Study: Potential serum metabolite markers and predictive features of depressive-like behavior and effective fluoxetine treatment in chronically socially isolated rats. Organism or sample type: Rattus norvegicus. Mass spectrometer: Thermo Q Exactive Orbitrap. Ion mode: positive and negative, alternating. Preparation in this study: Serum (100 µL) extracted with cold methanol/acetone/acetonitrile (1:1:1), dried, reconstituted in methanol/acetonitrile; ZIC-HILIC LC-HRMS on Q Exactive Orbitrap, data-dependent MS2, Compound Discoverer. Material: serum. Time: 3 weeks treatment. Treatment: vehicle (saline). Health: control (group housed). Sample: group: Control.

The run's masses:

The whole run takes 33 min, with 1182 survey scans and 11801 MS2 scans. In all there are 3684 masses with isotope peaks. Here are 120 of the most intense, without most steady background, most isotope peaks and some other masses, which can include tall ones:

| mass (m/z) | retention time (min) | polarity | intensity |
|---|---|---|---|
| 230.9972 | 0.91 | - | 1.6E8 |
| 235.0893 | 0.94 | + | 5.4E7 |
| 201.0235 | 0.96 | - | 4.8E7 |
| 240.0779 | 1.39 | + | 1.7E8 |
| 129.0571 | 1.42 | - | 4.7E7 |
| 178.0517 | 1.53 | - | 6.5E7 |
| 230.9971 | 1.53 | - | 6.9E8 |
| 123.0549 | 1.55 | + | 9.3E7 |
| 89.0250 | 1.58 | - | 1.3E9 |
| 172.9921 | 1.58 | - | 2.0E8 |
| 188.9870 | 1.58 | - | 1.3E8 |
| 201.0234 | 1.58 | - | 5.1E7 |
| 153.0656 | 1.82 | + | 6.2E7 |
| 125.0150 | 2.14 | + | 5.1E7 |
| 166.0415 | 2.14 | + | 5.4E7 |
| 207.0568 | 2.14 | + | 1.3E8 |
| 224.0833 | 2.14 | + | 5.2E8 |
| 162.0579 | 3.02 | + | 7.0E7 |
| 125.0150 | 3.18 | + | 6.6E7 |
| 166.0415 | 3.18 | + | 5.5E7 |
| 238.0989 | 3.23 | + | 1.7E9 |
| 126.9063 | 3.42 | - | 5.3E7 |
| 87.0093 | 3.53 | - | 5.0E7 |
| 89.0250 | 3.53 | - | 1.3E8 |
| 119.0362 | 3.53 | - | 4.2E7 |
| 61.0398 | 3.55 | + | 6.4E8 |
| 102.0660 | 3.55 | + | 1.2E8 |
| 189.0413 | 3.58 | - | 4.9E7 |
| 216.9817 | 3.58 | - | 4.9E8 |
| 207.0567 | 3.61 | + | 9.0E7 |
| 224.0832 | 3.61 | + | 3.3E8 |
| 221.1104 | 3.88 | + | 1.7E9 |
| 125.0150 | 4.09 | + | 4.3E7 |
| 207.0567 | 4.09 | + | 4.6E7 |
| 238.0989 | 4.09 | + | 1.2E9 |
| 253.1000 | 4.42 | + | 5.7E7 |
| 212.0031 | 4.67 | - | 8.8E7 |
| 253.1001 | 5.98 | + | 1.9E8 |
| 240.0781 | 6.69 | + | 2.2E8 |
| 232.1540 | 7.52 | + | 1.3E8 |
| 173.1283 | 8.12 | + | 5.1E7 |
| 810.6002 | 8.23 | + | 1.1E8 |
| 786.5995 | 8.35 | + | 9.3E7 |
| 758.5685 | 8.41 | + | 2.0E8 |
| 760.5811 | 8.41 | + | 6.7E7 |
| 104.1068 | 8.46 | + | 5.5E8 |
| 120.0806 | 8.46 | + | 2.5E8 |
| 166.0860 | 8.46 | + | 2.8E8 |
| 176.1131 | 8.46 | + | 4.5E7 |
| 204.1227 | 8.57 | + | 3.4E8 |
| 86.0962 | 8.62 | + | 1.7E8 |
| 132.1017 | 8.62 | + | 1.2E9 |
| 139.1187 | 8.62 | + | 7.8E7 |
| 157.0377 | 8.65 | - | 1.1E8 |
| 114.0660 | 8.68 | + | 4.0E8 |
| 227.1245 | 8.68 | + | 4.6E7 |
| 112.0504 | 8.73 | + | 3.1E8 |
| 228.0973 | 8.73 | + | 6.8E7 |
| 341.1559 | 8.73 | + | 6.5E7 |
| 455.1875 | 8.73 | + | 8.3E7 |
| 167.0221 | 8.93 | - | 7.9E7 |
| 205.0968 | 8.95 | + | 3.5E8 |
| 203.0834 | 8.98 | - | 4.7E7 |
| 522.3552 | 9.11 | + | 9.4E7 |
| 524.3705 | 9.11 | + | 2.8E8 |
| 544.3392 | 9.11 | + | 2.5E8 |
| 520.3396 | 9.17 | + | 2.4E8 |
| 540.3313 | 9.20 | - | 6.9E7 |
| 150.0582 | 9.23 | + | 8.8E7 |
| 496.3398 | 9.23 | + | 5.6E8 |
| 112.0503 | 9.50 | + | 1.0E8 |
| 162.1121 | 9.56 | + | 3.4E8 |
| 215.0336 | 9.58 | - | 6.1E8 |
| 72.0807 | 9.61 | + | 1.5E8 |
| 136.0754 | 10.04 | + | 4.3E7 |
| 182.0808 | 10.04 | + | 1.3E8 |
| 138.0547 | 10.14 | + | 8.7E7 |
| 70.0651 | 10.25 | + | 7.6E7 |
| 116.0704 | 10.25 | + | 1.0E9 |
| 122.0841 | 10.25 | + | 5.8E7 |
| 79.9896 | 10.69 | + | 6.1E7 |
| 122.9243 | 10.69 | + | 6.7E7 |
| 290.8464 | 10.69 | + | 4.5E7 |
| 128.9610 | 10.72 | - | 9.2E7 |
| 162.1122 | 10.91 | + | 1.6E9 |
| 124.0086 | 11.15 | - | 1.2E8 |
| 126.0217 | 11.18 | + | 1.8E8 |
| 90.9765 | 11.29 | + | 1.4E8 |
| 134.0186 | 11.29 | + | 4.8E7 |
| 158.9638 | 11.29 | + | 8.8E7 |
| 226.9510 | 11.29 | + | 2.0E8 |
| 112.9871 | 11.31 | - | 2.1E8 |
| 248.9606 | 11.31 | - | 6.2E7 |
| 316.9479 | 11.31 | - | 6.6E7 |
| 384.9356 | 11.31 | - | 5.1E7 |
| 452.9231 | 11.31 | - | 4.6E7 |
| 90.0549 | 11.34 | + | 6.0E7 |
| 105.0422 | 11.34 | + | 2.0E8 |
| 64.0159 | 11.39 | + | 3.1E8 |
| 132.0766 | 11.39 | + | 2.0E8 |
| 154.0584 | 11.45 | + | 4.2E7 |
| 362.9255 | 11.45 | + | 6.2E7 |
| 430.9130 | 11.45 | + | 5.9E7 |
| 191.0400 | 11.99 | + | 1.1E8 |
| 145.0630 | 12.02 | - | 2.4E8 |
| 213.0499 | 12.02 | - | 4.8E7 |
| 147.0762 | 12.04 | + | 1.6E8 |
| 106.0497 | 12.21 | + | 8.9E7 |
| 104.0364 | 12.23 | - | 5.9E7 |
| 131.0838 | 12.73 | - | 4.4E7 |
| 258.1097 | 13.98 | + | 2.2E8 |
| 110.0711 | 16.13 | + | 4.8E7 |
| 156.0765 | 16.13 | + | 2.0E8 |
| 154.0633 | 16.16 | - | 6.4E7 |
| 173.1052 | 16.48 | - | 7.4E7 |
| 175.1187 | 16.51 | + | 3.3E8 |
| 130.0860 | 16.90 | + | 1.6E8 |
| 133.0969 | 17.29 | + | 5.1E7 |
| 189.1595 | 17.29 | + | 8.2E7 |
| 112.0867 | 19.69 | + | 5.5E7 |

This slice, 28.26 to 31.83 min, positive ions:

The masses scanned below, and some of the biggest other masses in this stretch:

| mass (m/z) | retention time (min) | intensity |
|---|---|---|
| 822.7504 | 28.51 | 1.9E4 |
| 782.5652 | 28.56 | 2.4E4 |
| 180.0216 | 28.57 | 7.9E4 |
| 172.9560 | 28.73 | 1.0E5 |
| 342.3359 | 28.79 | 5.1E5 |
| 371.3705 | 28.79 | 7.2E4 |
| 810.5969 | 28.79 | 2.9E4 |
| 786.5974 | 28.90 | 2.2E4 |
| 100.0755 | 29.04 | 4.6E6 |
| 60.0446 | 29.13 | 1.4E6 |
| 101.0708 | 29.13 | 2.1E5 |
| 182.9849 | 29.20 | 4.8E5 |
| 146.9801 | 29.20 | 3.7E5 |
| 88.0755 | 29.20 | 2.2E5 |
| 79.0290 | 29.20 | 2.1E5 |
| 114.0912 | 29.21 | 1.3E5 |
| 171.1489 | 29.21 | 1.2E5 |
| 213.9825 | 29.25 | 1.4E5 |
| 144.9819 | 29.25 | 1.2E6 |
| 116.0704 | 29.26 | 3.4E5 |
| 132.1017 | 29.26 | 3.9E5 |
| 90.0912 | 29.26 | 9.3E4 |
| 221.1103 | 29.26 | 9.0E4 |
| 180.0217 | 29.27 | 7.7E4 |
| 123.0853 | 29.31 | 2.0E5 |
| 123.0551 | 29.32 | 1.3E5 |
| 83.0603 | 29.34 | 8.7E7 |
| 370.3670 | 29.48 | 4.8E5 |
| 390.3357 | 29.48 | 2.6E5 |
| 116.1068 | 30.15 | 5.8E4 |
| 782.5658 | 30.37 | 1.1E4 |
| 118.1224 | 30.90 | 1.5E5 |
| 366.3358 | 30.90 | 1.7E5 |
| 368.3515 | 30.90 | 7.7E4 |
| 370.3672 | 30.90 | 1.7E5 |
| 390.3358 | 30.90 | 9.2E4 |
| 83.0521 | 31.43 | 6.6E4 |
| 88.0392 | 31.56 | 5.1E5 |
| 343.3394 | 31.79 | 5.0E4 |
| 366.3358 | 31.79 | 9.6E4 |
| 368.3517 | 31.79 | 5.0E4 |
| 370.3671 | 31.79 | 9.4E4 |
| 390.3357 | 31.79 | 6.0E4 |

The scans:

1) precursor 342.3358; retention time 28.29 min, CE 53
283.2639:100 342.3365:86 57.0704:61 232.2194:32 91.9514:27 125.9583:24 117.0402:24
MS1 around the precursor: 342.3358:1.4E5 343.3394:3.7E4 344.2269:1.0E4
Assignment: [M]+ of C21H44NO2; a weak lead is hexadecanoylcholine, CCCCCCCCCCCCCCCC(=O)OCC[N+](C)(C)C or something close to it. Estimated probability 0.51.
Peaks: 57.0704 = C4H9+ | 283.2639 = C18H35O2+ loss of C3H9N | 342.3365 = C21H44NO2+ (precursor)
Structure candidates for C21H44NO2 [M]+, most likely first: hexadecanoylcholine, CCCCCCCCCCCCCCCC(=O)OCC[N+](C)(C)C: 0.36 | none of these: 0.64

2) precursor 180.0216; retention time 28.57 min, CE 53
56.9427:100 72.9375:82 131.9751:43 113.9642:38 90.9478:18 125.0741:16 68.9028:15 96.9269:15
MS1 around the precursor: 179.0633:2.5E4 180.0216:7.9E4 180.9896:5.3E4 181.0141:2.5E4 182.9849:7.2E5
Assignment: Reads as inorganic or metal-containing ion. Estimated probability 0.80.

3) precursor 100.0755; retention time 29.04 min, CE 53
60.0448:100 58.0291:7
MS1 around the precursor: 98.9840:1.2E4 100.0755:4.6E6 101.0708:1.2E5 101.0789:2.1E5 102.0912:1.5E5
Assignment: Ion formula C5H10NO+; adduct and structure open. Estimated probability 1.00.
Peaks: 58.0291 = C2H4NO+ loss of C3H6 | 60.0448 = C2H6NO+ loss of C3H4

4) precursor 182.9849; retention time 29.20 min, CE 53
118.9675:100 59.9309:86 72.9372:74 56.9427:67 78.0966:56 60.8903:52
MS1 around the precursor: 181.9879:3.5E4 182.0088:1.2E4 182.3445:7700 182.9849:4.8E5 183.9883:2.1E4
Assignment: Reads as inorganic or metal-containing ion. Estimated probability 0.80.

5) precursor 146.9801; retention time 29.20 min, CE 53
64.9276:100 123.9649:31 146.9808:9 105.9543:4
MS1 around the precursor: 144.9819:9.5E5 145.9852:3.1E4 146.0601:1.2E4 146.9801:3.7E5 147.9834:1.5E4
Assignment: Reads as inorganic or metal-containing ion. Estimated probability 0.80.

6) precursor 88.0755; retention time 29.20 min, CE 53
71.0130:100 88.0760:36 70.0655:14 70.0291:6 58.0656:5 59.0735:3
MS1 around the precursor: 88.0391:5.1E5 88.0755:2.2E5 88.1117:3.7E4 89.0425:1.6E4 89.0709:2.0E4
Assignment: Ion C4H10NO+, likely [M+H]+ of C4H9NO; structure open. Much of the strong signal is not assigned to this ion. The spectrum may be mixed.

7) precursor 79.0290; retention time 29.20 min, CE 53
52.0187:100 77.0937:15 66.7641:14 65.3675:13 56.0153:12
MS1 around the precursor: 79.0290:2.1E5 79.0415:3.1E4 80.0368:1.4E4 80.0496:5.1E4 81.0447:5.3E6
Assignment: Ion C4H3N2+, likely [M+H]+ of C4H2N2; structure open. Estimated probability 0.72.
Peaks: 52.0187 = C3H2N+ loss of HCN
Structure candidates for C4H2N2 [M+H]+, most likely first: fumaronitrile, N#CC=CC#N: 0.12 | 2,6-diazabicyclo[2.2.0]hexa-1(6),2,4-triene, c1nc2ncc1-2: 0.03 | none of these: 0.85

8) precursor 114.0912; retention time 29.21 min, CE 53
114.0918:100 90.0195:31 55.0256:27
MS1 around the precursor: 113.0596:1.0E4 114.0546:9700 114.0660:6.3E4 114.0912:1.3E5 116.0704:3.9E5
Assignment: Best ion formula, uncertain: C6H12NO+. A better scan would help confirm this.

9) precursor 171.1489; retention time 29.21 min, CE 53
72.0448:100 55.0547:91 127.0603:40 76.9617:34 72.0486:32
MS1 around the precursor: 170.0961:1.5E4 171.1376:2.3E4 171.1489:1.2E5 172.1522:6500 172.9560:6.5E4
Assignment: Ion C9H19N2O+, likely [M+H]+ of C9H18N2O; structure open. Estimated probability 0.72.
Peaks: 55.0547 = C4H7+ | 72.0448 = C3H6NO+ loss of C6H13N
Structure candidates for C9H18N2O [M+H]+, most likely first: 3-Cyclohexyl-1,1-dimethylurea, CN(C)C(=O)NC1CCCCC1: 0.25 | none of these: 0.75

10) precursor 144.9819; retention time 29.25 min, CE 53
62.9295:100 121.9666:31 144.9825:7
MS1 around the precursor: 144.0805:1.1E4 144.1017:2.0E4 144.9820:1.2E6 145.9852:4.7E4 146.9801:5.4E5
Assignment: Reads as inorganic or metal-containing ion. Estimated probability 0.80.

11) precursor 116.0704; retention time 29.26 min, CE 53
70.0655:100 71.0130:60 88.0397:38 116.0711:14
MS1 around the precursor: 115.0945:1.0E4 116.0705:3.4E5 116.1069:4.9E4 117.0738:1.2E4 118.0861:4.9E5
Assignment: Tentatively Proline, O=C(O)C1CCCN1 (C5H9NO2, [M+H]+). Estimated probability 0.59.
Peaks: 70.0655 = C4H8N+ loss of CH2O2 | 71.0130 = C3H3O2+ loss of C2H7N | 88.0397 = C3H6NO2+ loss of C2H4 | 116.0711 = C5H10NO2+ (precursor)
Structure candidates for C5H9NO2 [M+H]+, most likely first: Proline, O=C(O)C1CCCN1: 0.59 | none of these: 0.41

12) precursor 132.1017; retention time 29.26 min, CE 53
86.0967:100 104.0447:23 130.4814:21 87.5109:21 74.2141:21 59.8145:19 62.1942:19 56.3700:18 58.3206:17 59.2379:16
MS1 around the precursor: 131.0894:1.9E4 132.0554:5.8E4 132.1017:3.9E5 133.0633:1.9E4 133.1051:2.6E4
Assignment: Ion formula C6H14NO2+; adduct and structure open. A better scan would help confirm this. Much of the strong signal is not assigned to this ion.

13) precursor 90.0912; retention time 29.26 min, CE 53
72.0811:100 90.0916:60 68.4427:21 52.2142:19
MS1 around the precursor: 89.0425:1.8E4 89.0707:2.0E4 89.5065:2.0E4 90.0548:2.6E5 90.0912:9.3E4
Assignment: Likely Dimethylethanolamine, CN(C)CCO (C4H11NO, [M+H]+). Estimated probability 0.72. Likely class: Organonitrogen compounds. A better scan would help confirm this. The spectrum may be mixed.
Peaks: 72.0811 = C4H10N+ loss of H2O | 90.0916 = C4H12NO+ (precursor)
Structure candidates for C4H11NO [M+H]+, most likely first: Dimethylethanolamine, CN(C)CCO: 0.72 | none of these: 0.28

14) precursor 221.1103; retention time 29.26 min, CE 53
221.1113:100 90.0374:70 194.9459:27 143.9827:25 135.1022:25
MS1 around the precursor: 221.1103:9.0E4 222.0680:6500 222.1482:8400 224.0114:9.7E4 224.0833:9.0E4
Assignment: Likely Xylazine, Cc1cccc(C)c1NC1=NCCCS1 (C12H16N2S, [M+H]+).

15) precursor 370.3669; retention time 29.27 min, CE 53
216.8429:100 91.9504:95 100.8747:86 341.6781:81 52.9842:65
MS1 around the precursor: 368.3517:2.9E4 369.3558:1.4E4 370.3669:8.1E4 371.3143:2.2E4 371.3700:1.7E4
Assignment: Ion formula C23H48NO2+; adduct and structure open. A better scan would help confirm this. Much of the strong signal is not assigned to this ion.

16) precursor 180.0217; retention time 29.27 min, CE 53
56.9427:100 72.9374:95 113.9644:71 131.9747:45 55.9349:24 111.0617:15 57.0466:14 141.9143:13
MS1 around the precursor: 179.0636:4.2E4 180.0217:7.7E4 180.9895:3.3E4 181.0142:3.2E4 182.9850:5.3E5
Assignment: Reads as inorganic or metal-containing ion. Estimated probability 0.80.

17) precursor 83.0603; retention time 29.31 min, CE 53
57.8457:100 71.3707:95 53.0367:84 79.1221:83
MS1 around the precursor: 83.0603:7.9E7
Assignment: Ion formula C4H7N2+; adduct and structure open. A better scan would help confirm this. Much of the strong signal is not assigned to this ion.

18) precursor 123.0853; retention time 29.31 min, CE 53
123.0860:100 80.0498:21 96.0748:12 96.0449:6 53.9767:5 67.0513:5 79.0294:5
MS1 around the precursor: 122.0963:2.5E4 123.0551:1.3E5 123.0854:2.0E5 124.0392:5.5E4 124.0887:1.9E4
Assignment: Losses from the precursor: HCN to 96.0748. No confident formula. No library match.

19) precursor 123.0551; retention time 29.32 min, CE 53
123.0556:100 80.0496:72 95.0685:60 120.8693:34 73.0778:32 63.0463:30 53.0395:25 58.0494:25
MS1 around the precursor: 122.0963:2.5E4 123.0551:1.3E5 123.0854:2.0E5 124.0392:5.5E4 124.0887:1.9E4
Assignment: Tentatively Nicotinamide, NC(=O)c1cccnc1 (C6H6N2O, [M+H]+). The spectrum may be mixed.

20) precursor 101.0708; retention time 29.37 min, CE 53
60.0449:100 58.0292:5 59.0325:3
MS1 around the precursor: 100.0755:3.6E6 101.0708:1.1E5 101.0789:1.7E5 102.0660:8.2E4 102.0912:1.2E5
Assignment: Ion formula C4H9N2O+; adduct and structure open. Estimated probability 1.00.
Peaks: 58.0292 = C2H4NO+ loss of C2H5N | 60.0449 = C2H6NO+ loss of C2H3N

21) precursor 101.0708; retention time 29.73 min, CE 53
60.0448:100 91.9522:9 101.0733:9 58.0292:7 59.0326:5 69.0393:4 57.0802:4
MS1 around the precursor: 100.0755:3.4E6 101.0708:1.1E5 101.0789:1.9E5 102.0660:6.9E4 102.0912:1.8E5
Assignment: Ion formula C4H9N2O+; adduct and structure open. Estimated probability 1.00.
Peaks: 58.0292 = C2H4NO+ loss of C2H5N | 60.0448 = C2H6NO+ loss of C2H3N

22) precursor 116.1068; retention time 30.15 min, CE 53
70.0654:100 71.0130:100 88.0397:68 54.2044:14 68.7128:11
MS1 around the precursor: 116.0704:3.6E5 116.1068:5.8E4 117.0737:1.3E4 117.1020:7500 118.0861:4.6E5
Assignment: Ion formula C6H14NO+; adduct and structure open. Much of the strong signal is not assigned to this ion. The spectrum may be mixed.

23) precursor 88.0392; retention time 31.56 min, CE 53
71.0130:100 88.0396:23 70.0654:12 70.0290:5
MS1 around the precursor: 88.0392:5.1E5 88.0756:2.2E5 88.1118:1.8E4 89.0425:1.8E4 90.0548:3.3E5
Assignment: Ion formula C3H6NO2+; adduct and structure open. Estimated probability 1.00.
Peaks: 70.0290 = C3H4NO+ loss of H2O | 71.0130 = C3H3O2+ loss of NH3 | 88.0396 = C3H6NO2+ (precursor)

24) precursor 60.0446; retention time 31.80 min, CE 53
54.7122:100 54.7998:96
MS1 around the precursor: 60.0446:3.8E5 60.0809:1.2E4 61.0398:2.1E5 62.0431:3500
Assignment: Best ion formula, uncertain: C2H6NO+. May be an in-source fragment. Much of the strong signal is not assigned to this ion.

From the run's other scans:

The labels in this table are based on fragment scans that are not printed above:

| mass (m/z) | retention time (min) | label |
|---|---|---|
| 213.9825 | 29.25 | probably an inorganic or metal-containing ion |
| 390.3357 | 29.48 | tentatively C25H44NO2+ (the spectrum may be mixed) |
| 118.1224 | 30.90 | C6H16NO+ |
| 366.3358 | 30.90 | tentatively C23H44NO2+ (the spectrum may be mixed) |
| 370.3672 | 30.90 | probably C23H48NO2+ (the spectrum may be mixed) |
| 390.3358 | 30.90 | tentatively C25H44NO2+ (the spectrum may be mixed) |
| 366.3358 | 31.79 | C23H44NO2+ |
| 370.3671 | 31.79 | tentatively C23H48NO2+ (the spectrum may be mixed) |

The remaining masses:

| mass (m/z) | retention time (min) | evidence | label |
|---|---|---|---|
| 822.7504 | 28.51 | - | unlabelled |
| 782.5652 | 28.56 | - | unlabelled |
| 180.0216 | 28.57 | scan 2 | probably an inorganic or metal-containing ion |
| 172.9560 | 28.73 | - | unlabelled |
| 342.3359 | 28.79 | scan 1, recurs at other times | tentatively hexadecanoylcholine or an isomer, C21H44NO2 [M]+ (perhaps background, or a peak's tail) |
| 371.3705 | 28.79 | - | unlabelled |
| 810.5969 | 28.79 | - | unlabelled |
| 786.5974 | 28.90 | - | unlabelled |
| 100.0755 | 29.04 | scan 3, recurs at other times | C5H10NO+ (perhaps background, or a peak's tail) |
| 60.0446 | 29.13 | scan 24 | tentatively C2H6NO+ (the spectrum may be mixed) |
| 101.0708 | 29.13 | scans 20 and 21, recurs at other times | C4H9N2O+ (perhaps background, or a peak's tail) |
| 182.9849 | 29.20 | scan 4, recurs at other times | probably an inorganic or metal-containing ion (perhaps background, or a peak's tail) |
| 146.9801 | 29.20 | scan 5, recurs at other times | probably an inorganic or metal-containing ion (perhaps background, or a peak's tail) |
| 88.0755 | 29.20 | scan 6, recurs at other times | probably C4H9NO [M+H]+ (the spectrum may be mixed) (perhaps background, or a peak's tail) |
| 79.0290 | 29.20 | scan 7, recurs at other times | probably C4H2N2 [M+H]+ (perhaps background, or a peak's tail) |
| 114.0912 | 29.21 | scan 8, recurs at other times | tentatively C6H12NO+ (perhaps background, or a peak's tail) |
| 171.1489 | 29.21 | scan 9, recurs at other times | probably C9H18N2O [M+H]+ (perhaps background, or a peak's tail) |
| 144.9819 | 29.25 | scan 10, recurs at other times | probably an inorganic or metal-containing ion (perhaps background, or a peak's tail) |
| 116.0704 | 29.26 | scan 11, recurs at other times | tentatively Proline, C5H9NO2 [M+H]+ (perhaps background, or a peak's tail) |
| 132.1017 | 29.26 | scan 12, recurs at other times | probably C6H14NO2+ (the spectrum may be mixed) (perhaps background, or a peak's tail) |
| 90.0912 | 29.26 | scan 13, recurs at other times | likely Dimethylethanolamine, C4H11NO [M+H]+ (the spectrum may be mixed) (perhaps background, or a peak's tail) |
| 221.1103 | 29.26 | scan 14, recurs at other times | likely Xylazine, C12H16N2S [M+H]+ (perhaps background, or a peak's tail) |
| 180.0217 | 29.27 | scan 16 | probably an inorganic or metal-containing ion |
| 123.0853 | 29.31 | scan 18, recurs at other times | unlabelled (perhaps background, or a peak's tail) |
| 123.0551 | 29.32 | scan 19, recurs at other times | tentatively Nicotinamide, C6H6N2O [M+H]+ (the spectrum may be mixed) (perhaps background, or a peak's tail) |
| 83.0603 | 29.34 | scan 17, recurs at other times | probably C4H7N2+ (the spectrum may be mixed) (perhaps background, or a peak's tail) |
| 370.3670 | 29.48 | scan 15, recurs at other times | probably C23H48NO2+ (the spectrum may be mixed) (perhaps background, or a peak's tail) |
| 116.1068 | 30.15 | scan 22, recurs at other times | probably C6H14NO+ (the spectrum may be mixed) (perhaps background, or a peak's tail) |
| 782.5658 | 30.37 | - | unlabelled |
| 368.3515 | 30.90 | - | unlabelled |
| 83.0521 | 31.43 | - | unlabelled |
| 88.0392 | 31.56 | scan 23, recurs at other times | C3H6NO2+ (perhaps background, or a peak's tail) |
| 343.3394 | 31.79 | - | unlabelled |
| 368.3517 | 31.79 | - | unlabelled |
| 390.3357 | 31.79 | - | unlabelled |